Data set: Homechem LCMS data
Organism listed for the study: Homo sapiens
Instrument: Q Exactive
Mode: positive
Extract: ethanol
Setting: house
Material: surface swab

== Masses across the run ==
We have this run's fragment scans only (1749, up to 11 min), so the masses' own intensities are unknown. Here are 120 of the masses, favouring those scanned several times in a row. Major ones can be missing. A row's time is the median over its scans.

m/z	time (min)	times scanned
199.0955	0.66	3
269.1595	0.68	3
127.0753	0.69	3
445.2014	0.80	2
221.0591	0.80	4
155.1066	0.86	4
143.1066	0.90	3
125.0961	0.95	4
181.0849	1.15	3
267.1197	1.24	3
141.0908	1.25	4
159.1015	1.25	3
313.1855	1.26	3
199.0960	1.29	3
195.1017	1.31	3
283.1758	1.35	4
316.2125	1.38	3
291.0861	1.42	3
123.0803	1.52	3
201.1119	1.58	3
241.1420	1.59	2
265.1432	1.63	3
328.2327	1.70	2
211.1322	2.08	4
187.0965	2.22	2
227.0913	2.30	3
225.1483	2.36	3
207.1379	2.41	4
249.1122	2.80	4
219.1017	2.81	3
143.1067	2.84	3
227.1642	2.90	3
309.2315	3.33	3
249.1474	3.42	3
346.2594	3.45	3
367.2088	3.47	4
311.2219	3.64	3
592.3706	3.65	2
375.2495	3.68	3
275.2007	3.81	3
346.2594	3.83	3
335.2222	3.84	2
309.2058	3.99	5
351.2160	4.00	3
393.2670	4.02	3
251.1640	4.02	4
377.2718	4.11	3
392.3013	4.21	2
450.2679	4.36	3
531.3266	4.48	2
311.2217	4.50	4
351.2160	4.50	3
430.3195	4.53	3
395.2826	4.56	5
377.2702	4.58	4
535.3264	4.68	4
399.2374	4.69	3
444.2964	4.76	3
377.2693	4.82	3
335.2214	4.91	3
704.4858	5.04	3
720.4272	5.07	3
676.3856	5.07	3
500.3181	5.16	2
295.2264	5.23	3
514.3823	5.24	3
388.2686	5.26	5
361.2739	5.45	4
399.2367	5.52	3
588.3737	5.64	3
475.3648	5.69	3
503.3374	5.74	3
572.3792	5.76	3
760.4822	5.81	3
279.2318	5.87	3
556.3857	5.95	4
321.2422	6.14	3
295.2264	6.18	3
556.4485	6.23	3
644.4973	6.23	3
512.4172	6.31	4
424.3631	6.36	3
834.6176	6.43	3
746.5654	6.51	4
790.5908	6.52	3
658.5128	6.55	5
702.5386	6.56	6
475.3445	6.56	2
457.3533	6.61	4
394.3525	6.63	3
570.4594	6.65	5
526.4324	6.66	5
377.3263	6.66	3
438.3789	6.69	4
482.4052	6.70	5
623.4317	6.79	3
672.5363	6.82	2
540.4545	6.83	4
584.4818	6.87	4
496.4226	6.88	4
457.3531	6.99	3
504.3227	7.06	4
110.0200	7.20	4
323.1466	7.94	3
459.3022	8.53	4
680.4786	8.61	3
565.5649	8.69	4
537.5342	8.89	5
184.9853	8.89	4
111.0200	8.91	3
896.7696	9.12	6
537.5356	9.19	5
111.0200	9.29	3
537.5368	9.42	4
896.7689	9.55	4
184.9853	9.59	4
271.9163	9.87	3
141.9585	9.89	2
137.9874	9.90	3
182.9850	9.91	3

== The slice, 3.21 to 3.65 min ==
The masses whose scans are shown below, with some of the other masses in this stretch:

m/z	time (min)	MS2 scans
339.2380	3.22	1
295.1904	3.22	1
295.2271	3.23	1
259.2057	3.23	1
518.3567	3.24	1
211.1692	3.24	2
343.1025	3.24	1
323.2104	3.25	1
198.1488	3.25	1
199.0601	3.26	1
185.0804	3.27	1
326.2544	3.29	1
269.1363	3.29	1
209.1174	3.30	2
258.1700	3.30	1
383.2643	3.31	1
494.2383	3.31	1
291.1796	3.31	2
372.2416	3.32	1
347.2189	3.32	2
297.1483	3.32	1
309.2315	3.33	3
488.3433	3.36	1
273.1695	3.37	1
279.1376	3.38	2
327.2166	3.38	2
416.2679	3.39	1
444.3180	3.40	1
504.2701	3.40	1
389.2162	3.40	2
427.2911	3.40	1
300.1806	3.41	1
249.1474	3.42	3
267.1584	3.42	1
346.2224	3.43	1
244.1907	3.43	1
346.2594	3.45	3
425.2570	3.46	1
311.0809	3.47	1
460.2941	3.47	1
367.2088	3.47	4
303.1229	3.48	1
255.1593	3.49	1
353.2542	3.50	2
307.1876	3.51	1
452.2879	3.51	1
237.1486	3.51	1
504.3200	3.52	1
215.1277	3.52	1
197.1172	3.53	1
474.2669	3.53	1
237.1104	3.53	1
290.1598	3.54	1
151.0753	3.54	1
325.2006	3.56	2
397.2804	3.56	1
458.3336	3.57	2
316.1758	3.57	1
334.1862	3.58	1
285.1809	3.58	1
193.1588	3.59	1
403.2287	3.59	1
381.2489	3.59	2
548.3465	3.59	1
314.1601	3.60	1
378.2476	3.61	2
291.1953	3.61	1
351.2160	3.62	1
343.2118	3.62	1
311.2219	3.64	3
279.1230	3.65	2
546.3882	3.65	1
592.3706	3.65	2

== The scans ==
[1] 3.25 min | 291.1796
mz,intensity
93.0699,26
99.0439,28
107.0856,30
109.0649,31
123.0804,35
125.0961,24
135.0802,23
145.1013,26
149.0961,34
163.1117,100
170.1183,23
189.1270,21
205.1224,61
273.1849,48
Likely formula C14H26O6 ([M+H]+, ion C14H27O6+). This scan alone may not settle the call.
Assigned peaks:
  m/z 93.0699 C7H9+
  m/z 99.0439 C5H7O2+
  m/z 107.0856 C8H11+
  m/z 109.0649 C7H9O+
  m/z 123.0804 C8H11O+
  m/z 135.0802 C9H11O+
  m/z 145.1013 C11H13+
  m/z 149.0961 C10H13O+
  m/z 163.1117 C11H15O+
  m/z 189.1270 C13H17O+
  m/z 205.1224 C13H17O2+

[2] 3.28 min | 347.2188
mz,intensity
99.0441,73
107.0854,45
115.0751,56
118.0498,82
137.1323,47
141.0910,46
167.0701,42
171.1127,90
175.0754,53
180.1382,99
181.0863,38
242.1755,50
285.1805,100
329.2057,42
Tentative composition C16H31N2O6+.
Assigned peaks:
  m/z 99.0441 C5H7O2+
  m/z 107.0854 C8H11+
  m/z 115.0751 C6H11O2+
  m/z 118.0498 C4H8NO3+
  m/z 137.1323 C10H17+
  m/z 141.0910 C8H13O2+
  m/z 167.0701 C9H11O3+
  m/z 171.1127 C8H15N2O2+
  m/z 175.0754 C11H11O2+
  m/z 180.1382 C11H18NO+
  m/z 181.0863 C10H13O3+
  m/z 242.1755 C13H24NO3+
  m/z 285.1805 C14H25N2O4+
  m/z 329.2057 C16H29N2O5+
Candidates for C16H30N2O6 [M+H]+, with the chance of each:
  43% CC1(C)CC(NC(=O)OCCO)CC(C)(CNC(=O)OCCO)C1
  57% not listed

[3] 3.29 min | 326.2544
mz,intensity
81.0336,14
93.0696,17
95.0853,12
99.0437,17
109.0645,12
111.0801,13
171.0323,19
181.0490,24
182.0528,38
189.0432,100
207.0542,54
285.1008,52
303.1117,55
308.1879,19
Low-mass fragments fit 95.0853 C7H11+, 93.0696 C7H9+, 81.0336 C5H5O+.

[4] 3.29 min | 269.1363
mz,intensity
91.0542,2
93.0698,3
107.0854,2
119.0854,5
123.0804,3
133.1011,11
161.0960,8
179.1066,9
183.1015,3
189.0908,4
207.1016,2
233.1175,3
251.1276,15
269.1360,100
Low-mass fragments fit 133.1011 C10H13+, 119.0854 C9H11+, 107.0854 C8H11+, 93.0698 C7H9+, 91.0542 C7H7+. Commonly read as 91.0542 (benzyl or tropylium), though other structures fit.

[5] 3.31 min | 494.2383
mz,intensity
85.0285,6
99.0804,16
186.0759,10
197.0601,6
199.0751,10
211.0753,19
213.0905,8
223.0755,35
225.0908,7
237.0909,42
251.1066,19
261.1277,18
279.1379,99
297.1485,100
[M+NH4]+ of C25H32O9; a weak lead is OCC1OC(OC2CCc3ccc(O)c(c3)-c3cc(ccc3O)CCC(O)C2)C(O)C(O)C1O or something close to it.
Assigned peaks:
  m/z 85.0285 C4H5O2+
  m/z 99.0804 C6H11O+
  m/z 186.0759 C8H12NO4+
  m/z 197.0601 C13H9O2+
  m/z 199.0751 C13H11O2+
  m/z 211.0753 C14H11O2+
  m/z 213.0905 C14H13O2+
  m/z 223.0755 C15H11O2+
  m/z 225.0908 C15H13O2+
  m/z 237.0909 C16H13O2+
  m/z 251.1066 C17H15O2+
  m/z 261.1277 C19H17O+
  m/z 297.1485 C19H21O3+
Candidates for C25H32O9 [M+NH4]+, with the chance of each:
  26% OCC1OC(OC2CCc3ccc(O)c(c3)-c3cc(ccc3O)CCC(O)C2)C(O)C(O)C1O
  74% not listed

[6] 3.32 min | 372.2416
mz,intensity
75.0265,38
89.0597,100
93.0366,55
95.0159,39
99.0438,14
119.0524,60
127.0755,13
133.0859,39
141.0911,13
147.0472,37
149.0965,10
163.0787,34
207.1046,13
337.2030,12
Mass differences fit H2O + NH3 to 337.2030. Low-mass fragments fit 149.0965 C10H13O+, 141.0911 C8H13O2+, 127.0755 C7H11O2+, 89.0597 C4H9O2+. Commonly read as 89.0597 (polyethylene glycol unit), though other structures fit.

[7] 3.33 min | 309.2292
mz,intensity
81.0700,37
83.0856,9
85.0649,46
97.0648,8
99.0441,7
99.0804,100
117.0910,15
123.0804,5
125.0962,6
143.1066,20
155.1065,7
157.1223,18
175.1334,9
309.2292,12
Tentative composition C15H33O6+. This scan alone may not settle the call.
Assigned peaks:
  m/z 81.0700 C6H9+
  m/z 83.0856 C6H11+
  m/z 85.0649 C5H9O+
  m/z 97.0648 C6H9O+
  m/z 99.0441 C5H7O2+
  m/z 99.0804 C6H11O+
  m/z 117.0910 C6H13O2+
  m/z 123.0804 C8H11O+
  m/z 143.1066 C8H15O2+
  m/z 155.1065 C9H15O2+
  m/z 157.1223 C9H17O2+
  m/z 175.1334 C9H19O3+
  m/z 309.2292 precursor

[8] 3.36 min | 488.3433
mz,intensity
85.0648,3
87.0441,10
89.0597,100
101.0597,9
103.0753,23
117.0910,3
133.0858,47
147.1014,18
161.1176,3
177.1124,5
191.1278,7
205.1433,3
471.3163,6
Likely formula C22H46O10 ([M+NH4]+, ion C22H50NO10+).
Assigned peaks:
  m/z 87.0441 C4H7O2+
  m/z 89.0597 C4H9O2+
  m/z 101.0597 C5H9O2+
  m/z 103.0753 C5H11O2+
  m/z 133.0858 C6H13O3+
  m/z 147.1014 C7H15O3+
  m/z 177.1124 C8H17O4+
  m/z 191.1278 C9H19O4+
  m/z 471.3163 C22H47O10+
Candidates for C22H46O10 [M+NH4]+, with the chance of each:
  28% CCCOCCOCCOCCOCCOCCOCCOCCOCCOCCOC
  11% COCCOCCOCCOCCOCCOCCOCCOCCOCCOC(C)C
  61% not listed

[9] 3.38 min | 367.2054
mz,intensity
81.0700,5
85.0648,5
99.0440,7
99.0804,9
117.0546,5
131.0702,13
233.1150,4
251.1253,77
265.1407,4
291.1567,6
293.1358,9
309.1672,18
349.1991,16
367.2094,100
Low-mass fragments fit 117.0546 C5H9O3+, 81.0700 C6H9+.

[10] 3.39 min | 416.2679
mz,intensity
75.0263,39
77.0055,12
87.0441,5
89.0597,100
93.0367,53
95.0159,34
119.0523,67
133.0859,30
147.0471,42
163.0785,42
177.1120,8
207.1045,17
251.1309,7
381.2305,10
Low-mass fragments fit 89.0597 C4H9O2+, 87.0441 C4H7O2+. Commonly read as 89.0597 (polyethylene glycol unit), though other structures fit.

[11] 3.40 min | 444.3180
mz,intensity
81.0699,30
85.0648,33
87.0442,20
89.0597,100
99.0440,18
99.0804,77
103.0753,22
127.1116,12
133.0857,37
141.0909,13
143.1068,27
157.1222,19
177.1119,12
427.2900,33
Tentative composition C20H46NO9+.
Assigned peaks:
  m/z 81.0699 C6H9+
  m/z 85.0648 C5H9O+
  m/z 87.0442 C4H7O2+
  m/z 89.0597 C4H9O2+
  m/z 99.0440 C5H7O2+
  m/z 99.0804 C6H11O+
  m/z 103.0753 C5H11O2+
  m/z 127.1116 C8H15O+
  m/z 133.0857 C6H13O3+
  m/z 141.0909 C8H13O2+
  m/z 143.1068 C8H15O2+
  m/z 157.1222 C9H17O2+
  m/z 177.1119 C8H17O4+
  m/z 427.2900 C20H43O9+

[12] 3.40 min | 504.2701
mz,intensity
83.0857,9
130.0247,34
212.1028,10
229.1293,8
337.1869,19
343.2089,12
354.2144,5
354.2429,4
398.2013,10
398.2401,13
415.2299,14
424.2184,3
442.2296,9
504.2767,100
Low-mass fragments fit 83.0857 C6H11+.

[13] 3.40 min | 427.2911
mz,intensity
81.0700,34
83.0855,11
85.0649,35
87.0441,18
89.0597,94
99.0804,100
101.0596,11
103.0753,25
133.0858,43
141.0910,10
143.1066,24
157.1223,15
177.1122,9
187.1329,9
Likely formula C20H42O9 ([M+H]+, ion C20H43O9+). This scan alone may not settle the call.
Assigned peaks:
  m/z 81.0700 C6H9+
  m/z 83.0855 C6H11+
  m/z 85.0649 C5H9O+
  m/z 87.0441 C4H7O2+
  m/z 89.0597 C4H9O2+
  m/z 99.0804 C6H11O+
  m/z 101.0596 C5H9O2+
  m/z 103.0753 C5H11O2+
  m/z 133.0858 C6H13O3+
  m/z 141.0910 C8H13O2+
  m/z 143.1066 C8H15O2+
  m/z 157.1223 C9H17O2+
  m/z 177.1122 C8H17O4+
  m/z 187.1329 C10H19O3+

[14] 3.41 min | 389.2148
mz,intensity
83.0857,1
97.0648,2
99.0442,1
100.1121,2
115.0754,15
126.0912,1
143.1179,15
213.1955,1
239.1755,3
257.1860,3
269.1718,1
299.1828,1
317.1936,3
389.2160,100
Likely formula C15H28N6O6 ([M+H]+, ion C15H29N6O6+). This scan alone may not settle the call.
Assigned peaks:
  m/z 83.0857 C6H11+
  m/z 97.0648 C6H9O+
  m/z 100.1121 C6H14N+
  m/z 115.0754 C6H11O2+
  m/z 126.0912 C7H12NO+
  m/z 143.1179 C7H15N2O+
  m/z 213.1955 C12H25N2O+
  m/z 239.1755 C13H23N2O2+
  m/z 257.1860 C13H25N2O3+
  m/z 299.1828 C12H23N6O3+
  m/z 317.1936 C12H25N6O4+
  m/z 389.2160 precursor

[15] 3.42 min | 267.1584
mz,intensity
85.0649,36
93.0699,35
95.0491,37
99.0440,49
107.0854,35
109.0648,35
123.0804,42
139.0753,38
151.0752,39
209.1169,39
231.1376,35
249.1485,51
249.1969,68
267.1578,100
Composition C15H23O4+; not identified further.
Assigned peaks:
  m/z 85.0649 C5H9O+
  m/z 93.0699 C7H9+
  m/z 95.0491 C6H7O+
  m/z 99.0440 C5H7O2+
  m/z 107.0854 C8H11+
  m/z 109.0648 C7H9O+
  m/z 123.0804 C8H11O+
  m/z 139.0753 C8H11O2+
  m/z 151.0752 C9H11O2+
  m/z 209.1169 C12H17O3+
  m/z 231.1376 C15H19O2+
  m/z 249.1485 C15H21O3+
  m/z 267.1578 precursor

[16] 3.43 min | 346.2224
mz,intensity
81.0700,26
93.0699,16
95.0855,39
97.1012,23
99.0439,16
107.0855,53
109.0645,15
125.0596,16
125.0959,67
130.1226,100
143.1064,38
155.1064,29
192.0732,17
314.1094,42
Composition C17H32NO6+; not identified further. This scan alone may not settle the call.
Assigned peaks:
  m/z 81.0700 C6H9+
  m/z 93.0699 C7H9+
  m/z 95.0855 C7H11+
  m/z 97.1012 C7H13+
  m/z 99.0439 C5H7O2+
  m/z 107.0855 C8H11+
  m/z 109.0645 C7H9O+
  m/z 125.0596 C7H9O2+
  m/z 143.1064 C8H15O2+
  m/z 155.1064 C9H15O2+

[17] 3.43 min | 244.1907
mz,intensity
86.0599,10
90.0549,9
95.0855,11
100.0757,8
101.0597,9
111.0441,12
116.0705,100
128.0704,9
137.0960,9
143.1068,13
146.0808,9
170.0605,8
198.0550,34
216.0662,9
Likely formula C13H25NO3 ([M+H]+, ion C13H26NO3+).
Assigned peaks:
  m/z 86.0599 C4H8NO+
  m/z 90.0549 C3H8NO2+
  m/z 95.0855 C7H11+
  m/z 100.0757 C5H10NO+
  m/z 101.0597 C5H9O2+
  m/z 111.0441 C6H7O2+
  m/z 116.0705 C5H10NO2+
  m/z 128.0704 C6H10NO2+
  m/z 143.1068 C8H15O2+
  m/z 146.0808 C6H12NO3+
Candidates for C13H25NO3 [M+H]+, with the chance of each:
  6% Val-C8:0, CCCCCCCC(=O)NC(C(=O)O)C(C)C
  4% Ala-C10:0, CCCCCCCCCC(=O)NC(C)C(=O)O
  90% not listed

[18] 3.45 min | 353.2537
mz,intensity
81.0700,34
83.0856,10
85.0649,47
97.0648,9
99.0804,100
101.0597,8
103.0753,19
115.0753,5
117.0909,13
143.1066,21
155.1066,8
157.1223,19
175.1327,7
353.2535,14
Likely formula C17H36O7 ([M+H]+, ion C17H37O7+). Class: Organooxygen compounds. This scan alone may not settle the call.
Assigned peaks:
  m/z 81.0700 C6H9+
  m/z 83.0856 C6H11+
  m/z 85.0649 C5H9O+
  m/z 97.0648 C6H9O+
  m/z 99.0804 C6H11O+
  m/z 101.0597 C5H9O2+
  m/z 103.0753 C5H11O2+
  m/z 115.0753 C6H11O2+
  m/z 117.0909 C6H13O2+
  m/z 143.1066 C8H15O2+
  m/z 155.1066 C9H15O2+
  m/z 157.1223 C9H17O2+
  m/z 175.1327 C9H19O3+
  m/z 353.2535 precursor
Candidates for C17H36O7 [M+H]+, with the chance of each:
  5% CC(O)COC(C)COC(C)COC(C)COC(C)COCCO (in silico)
  5% CC(CO)OCC(C)OCC(C)OCC(C)OCC(C)OCCO (in silico)
  90% not listed

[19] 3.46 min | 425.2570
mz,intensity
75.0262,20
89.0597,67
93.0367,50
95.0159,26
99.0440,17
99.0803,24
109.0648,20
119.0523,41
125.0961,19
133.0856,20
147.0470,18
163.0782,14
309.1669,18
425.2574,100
Tentative formulas, best first: C20H41O7S+ 0.79. The first would be C20H40O7S as [M+H]+. Under C20H41O7S+: fragments: 163.0782 C7H15O2S+, 147.0470 C6H11O2S+, 133.0856 C6H13O3+, 119.0523 C5H11OS+, 109.0648 C7H9O+, 99.0803 C6H11O+, 99.0440 C5H7O2+, 95.0159 C2H7O2S+, 93.0367 C3H9OS+, 89.0597 C4H9O2+, 75.0262 C3H7S+.

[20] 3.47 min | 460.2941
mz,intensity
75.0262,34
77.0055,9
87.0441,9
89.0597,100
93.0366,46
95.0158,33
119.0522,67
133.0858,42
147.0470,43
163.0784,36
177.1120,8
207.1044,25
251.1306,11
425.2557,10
Mass differences fit H2O + NH3 to 425.2557. Low-mass fragments fit 89.0597 C4H9O2+, 87.0441 C4H7O2+. Commonly read as 89.0597 (polyethylene glycol unit), though other structures fit.

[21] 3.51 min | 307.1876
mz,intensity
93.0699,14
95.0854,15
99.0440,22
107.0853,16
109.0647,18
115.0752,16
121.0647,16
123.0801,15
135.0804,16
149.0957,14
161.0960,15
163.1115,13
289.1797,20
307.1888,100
Tentative composition C16H28NaO4+. This spectrum alone may not be enough to confirm it.
Assigned peaks:
  m/z 93.0699 C7H9+
  m/z 95.0854 C7H11+
  m/z 99.0440 C5H7O2+
  m/z 107.0853 C8H11+
  m/z 109.0647 C7H9O+
  m/z 115.0752 C6H11O2+
  m/z 121.0647 C8H9O+
  m/z 123.0801 C8H11O+
  m/z 135.0804 C9H11O+
  m/z 149.0957 C10H13O+
  m/z 161.0960 C11H13O+
  m/z 163.1115 C11H15O+
  m/z 307.1888 precursor

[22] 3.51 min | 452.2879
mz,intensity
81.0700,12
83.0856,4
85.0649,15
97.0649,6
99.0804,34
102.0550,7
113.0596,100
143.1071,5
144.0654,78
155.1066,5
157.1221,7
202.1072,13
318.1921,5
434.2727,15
Tentative formulas, best first: C21H42NO9+ 0.40. Low-mass fragments fit 144.0654 C6H10NO3+, 102.0550 C4H8NO2+, 97.0649 C6H9O+, 85.0649 C5H9O+, 81.0700 C6H9+.

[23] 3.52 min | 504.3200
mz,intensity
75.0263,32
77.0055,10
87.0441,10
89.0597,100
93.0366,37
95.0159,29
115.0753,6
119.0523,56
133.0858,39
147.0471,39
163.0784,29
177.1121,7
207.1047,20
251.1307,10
Low-mass fragments fit 89.0597 C4H9O2+, 87.0441 C4H7O2+. Commonly read as 89.0597 (polyethylene glycol unit), though other structures fit.

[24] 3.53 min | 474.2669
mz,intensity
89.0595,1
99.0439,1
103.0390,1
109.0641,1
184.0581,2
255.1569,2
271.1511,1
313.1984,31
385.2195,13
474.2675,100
Tentative formulas, best first: C21H41NNaO9+ 0.10.

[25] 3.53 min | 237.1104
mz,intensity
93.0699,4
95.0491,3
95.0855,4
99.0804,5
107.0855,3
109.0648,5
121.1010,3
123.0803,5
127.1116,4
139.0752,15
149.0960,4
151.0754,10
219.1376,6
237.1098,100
Low-mass fragments fit 121.1010 C9H13+, 107.0855 C8H11+, 95.0855 C7H11+, 93.0699 C7H9+.

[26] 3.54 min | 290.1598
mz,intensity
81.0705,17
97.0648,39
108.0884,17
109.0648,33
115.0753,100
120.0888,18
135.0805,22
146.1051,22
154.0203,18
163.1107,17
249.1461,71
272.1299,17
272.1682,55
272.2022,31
Tentative composition C13H24NO6+. This scan alone may not settle the call.

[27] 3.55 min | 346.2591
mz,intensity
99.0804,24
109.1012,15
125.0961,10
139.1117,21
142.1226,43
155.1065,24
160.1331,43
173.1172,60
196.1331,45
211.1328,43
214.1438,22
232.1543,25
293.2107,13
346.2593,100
Likely formula C18H35NO5 ([M+H]+, ion C18H36NO5+).
Assigned peaks:
  m/z 99.0804 C6H11O+
  m/z 109.1012 C8H13+
  m/z 139.1117 C9H15O+
  m/z 142.1226 C8H16NO+
  m/z 155.1065 C9H15O2+
  m/z 160.1331 C8H18NO2+
  m/z 173.1172 C9H17O3+
  m/z 214.1438 C11H20NO3+
  m/z 232.1543 C11H22NO4+
  m/z 293.2107 C18H29O3+
  m/z 346.2593 precursor

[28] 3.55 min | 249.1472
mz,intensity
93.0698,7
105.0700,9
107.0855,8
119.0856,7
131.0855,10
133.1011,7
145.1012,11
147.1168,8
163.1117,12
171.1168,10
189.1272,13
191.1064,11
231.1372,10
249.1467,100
Composition C15H21O3+; not identified further. This scan alone may not settle the call.
Assigned peaks:
  m/z 93.0698 C7H9+
  m/z 105.0700 C8H9+
  m/z 107.0855 C8H11+
  m/z 119.0856 C9H11+
  m/z 131.0855 C10H11+
  m/z 133.1011 C10H13+
  m/z 145.1012 C11H13+
  m/z 147.1168 C11H15+
  m/z 163.1117 C11H15O+
  m/z 171.1168 C13H15+
  m/z 189.1272 C13H17O+
  m/z 191.1064 C12H15O2+
  m/z 231.1372 C15H19O2+
  m/z 249.1467 precursor

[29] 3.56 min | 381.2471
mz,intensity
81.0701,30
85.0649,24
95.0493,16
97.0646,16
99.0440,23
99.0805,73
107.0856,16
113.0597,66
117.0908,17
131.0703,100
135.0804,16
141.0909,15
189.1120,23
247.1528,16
Tentative composition C18H37O8+. Another ion of the same compound would help confirm this.
Assigned peaks:
  m/z 81.0701 C6H9+
  m/z 85.0649 C5H9O+
  m/z 95.0493 C6H7O+
  m/z 97.0646 C6H9O+
  m/z 99.0440 C5H7O2+
  m/z 99.0805 C6H11O+
  m/z 107.0856 C8H11+
  m/z 113.0597 C6H9O2+
  m/z 117.0908 C6H13O2+
  m/z 131.0703 C6H11O3+
  m/z 135.0804 C9H11O+
  m/z 141.0909 C8H13O2+
  m/z 189.1120 C9H17O4+
  m/z 247.1528 C12H23O5+

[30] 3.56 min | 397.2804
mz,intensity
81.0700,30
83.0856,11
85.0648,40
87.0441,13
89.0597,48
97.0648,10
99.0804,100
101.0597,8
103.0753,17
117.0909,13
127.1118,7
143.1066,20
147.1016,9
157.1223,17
Likely formula C19H40O8 ([M+H]+, ion C19H41O8+). Class: Organooxygen compounds. This scan alone may not settle the call.
Assigned peaks:
  m/z 81.0700 C6H9+
  m/z 83.0856 C6H11+
  m/z 85.0648 C5H9O+
  m/z 87.0441 C4H7O2+
  m/z 89.0597 C4H9O2+
  m/z 97.0648 C6H9O+
  m/z 99.0804 C6H11O+
  m/z 101.0597 C5H9O2+
  m/z 103.0753 C5H11O2+
  m/z 117.0909 C6H13O2+
  m/z 127.1118 C8H15O+
  m/z 143.1066 C8H15O2+
  m/z 147.1016 C7H15O3+
  m/z 157.1223 C9H17O2+
Candidates for C19H40O8 [M+H]+, with the chance of each:
  5% CC(CO)OCC(C)OCC(C)OCC(C)OCC(C)OCCOCCO (in silico)
  5% COCC(O)COC(C)COC(C)COC(C)COC(C)COC(C)CO
  90% not listed

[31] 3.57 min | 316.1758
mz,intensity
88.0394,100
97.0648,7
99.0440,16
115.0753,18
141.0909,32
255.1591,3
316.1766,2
Tentative formulas, best first: C15H26NO6+ 0.84. Under C15H26NO6+: fragments: 141.0909 C8H13O2+, 115.0753 C6H11O2+, 99.0440 C5H7O2+, 97.0648 C6H9O+, 88.0394 C3H6NO2+.

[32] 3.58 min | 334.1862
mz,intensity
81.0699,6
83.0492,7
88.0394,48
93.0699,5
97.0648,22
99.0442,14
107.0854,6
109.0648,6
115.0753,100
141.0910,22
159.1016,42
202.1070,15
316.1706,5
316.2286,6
Likely formula C15H27NO7 ([M+H]+, ion C15H28NO7+).
Assigned peaks:
  m/z 81.0699 C6H9+
  m/z 83.0492 C5H7O+
  m/z 88.0394 C3H6NO2+
  m/z 93.0699 C7H9+
  m/z 97.0648 C6H9O+
  m/z 99.0442 C5H7O2+
  m/z 107.0854 C8H11+
  m/z 109.0648 C7H9O+
  m/z 115.0753 C6H11O2+
  m/z 141.0910 C8H13O2+
  m/z 159.1016 C8H15O3+
  m/z 202.1070 C9H16NO4+

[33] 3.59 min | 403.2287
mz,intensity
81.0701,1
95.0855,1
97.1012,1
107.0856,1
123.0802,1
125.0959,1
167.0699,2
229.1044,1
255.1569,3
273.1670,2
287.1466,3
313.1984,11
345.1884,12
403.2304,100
Low-mass fragments fit 107.0856 C8H11+, 97.1012 C7H13+, 95.0855 C7H11+, 81.0701 C6H9+.

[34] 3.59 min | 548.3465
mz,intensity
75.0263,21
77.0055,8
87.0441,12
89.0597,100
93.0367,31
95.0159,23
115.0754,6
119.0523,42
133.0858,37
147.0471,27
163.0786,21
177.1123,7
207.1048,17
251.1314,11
Low-mass fragments fit 89.0597 C4H9O2+, 87.0441 C4H7O2+. Commonly read as 89.0597 (polyethylene glycol unit), though other structures fit.

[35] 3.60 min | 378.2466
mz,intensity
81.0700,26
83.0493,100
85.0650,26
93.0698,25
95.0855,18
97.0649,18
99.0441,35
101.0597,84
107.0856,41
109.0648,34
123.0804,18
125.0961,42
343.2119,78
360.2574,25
Likely formula C18H32O7 ([M+NH4]+, ion C18H36NO7+).
Assigned peaks:
  m/z 81.0700 C6H9+
  m/z 83.0493 C5H7O+
  m/z 85.0650 C5H9O+
  m/z 93.0698 C7H9+
  m/z 95.0855 C7H11+
  m/z 97.0649 C6H9O+
  m/z 99.0441 C5H7O2+
  m/z 101.0597 C5H9O2+
  m/z 107.0856 C8H11+
  m/z 109.0648 C7H9O+
  m/z 123.0804 C8H11O+
  m/z 343.2119 C18H31O6+

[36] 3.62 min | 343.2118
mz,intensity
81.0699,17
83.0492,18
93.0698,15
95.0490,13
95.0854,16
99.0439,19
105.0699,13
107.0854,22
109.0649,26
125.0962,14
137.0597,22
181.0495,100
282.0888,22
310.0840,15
Appears at about the same time as scan 35, and together they fit one molecule, C18H32O7, as [M+NH4]+ there and [M+H-H2O]+ here. The ion is then C18H31O6+.
Assigned peaks:
  m/z 81.0699 C6H9+
  m/z 83.0492 C5H7O+
  m/z 93.0698 C7H9+
  m/z 95.0490 C6H7O+
  m/z 95.0854 C7H11+
  m/z 99.0439 C5H7O2+
  m/z 105.0699 C8H9+
  m/z 107.0854 C8H11+
  m/z 109.0649 C7H9O+
  m/z 137.0597 C8H9O2+
  m/z 181.0495 C9H9O4+

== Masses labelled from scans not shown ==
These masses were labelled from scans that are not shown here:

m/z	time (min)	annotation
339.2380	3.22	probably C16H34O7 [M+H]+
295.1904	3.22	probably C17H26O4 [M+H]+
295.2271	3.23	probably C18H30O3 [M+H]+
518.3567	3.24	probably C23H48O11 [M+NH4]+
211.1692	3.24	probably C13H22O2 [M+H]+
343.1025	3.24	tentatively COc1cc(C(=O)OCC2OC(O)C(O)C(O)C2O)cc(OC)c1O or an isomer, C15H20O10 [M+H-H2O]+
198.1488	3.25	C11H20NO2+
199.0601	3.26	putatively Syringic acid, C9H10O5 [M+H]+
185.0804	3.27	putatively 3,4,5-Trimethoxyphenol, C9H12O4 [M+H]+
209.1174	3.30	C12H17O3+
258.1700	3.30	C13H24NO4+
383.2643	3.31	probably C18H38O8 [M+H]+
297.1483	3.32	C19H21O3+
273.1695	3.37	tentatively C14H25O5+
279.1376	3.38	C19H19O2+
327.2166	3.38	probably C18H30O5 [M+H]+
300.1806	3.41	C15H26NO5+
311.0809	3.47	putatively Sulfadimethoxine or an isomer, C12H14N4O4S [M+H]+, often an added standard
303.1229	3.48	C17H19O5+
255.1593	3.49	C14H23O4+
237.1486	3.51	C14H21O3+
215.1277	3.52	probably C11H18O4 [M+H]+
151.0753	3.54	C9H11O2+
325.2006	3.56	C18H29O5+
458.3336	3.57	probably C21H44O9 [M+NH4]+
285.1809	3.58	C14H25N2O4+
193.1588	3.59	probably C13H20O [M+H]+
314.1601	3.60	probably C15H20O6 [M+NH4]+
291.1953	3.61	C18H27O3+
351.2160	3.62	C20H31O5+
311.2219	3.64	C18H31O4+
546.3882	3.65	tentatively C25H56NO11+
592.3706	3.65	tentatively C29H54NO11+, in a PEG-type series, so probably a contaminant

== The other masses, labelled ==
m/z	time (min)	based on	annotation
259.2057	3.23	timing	probably [M+H-2H2O]+ of the molecule that gives 295.2271 (C18H30O3)
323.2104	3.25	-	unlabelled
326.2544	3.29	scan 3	unlabelled
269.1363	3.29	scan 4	unlabelled
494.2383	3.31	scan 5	tentatively OCC1OC(OC2CCc3ccc(O)c(c3)-c3cc(ccc3O)CCC(O)C2)C(O)C(O)C1O or an isomer, C25H32O9 [M+NH4]+
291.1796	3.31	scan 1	probably C14H26O6 [M+H]+
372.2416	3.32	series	likely an ethoxylated polymer, one of a series 44.026 Da apart in neutral mass
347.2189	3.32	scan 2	tentatively C16H31N2O6+
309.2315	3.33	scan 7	tentatively C15H33O6+
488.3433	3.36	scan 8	probably C22H46O10 [M+NH4]+
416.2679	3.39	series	likely an ethoxylated polymer, one of a series 44.026 Da apart in neutral mass
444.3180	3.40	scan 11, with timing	probably [M+NH4]+ of the molecule that gives 427.2911 (C20H42O9)
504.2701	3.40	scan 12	unlabelled
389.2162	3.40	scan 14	probably C15H28N6O6 [M+H]+
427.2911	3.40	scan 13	probably C20H42O9 [M+H]+
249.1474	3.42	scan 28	probably C15H21O3+
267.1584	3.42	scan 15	C15H23O4+
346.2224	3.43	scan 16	probably C17H32NO6+
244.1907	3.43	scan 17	probably C13H25NO3 [M+H]+
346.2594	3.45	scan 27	probably C18H35NO5 [M+H]+
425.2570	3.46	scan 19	unlabelled
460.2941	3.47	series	likely an ethoxylated polymer, one of a series 44.026 Da apart in neutral mass
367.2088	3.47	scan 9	unlabelled
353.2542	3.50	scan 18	probably C17H36O7 [M+H]+
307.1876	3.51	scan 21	tentatively C16H28NaO4+
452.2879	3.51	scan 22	unlabelled
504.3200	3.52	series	likely an ethoxylated polymer, one of a series 44.026 Da apart in neutral mass
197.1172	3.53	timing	probably [M+H-H2O]+ of the molecule that gives 215.1277 (C11H18O4)
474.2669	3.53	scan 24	unlabelled
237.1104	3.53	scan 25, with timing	probably [M+Na]+ of the molecule that gives 215.1277 (C11H18O4)
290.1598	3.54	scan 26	tentatively C13H24NO6+
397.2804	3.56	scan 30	probably C19H40O8 [M+H]+
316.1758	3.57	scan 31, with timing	probably [M+H-H2O]+ of the molecule that gives 334.1862 (C15H27NO7)
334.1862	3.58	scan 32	probably C15H27NO7 [M+H]+
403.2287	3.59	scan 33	unlabelled
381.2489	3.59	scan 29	tentatively C18H37O8+
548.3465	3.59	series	likely an ethoxylated polymer, one of a series 44.026 Da apart in neutral mass
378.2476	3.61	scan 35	probably C18H32O7 [M+NH4]+
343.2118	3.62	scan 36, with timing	probably [M+H-H2O]+ of the molecule that gives 378.2476 (C18H32O7)
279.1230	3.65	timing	probably [M+H-H2O]+ of the molecule that gives 314.1601 (C15H20O6)

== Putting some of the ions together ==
- At 3.23 min, 2 masses probably come from one molecule, C18H30O3: 295.2271 [M+H]+ and 259.2057 [M+H-2H2O]+.
- At 3.40 min, 2 masses probably come from one molecule, C20H42O9: 427.2911 [M+H]+ and 444.3180 [M+NH4]+.
- At 3.52 min, 3 masses probably come from one molecule, C11H18O4: 215.1277 [M+H]+, 237.1104 [M+Na]+ and 197.1172 [M+H-H2O]+.
- At 3.58 min, 2 masses probably come from one molecule, C15H27NO7: 334.1862 [M+H]+ and 316.1758 [M+H-H2O]+.
- At 3.60 min, 2 masses probably come from one molecule, C15H20O6: 314.1601 [M+NH4]+ and 279.1230 [M+H-H2O]+.
- At 3.61 min, 2 masses probably come from one molecule, C18H32O7: 378.2476 [M+NH4]+ and 343.2118 [M+H-H2O]+.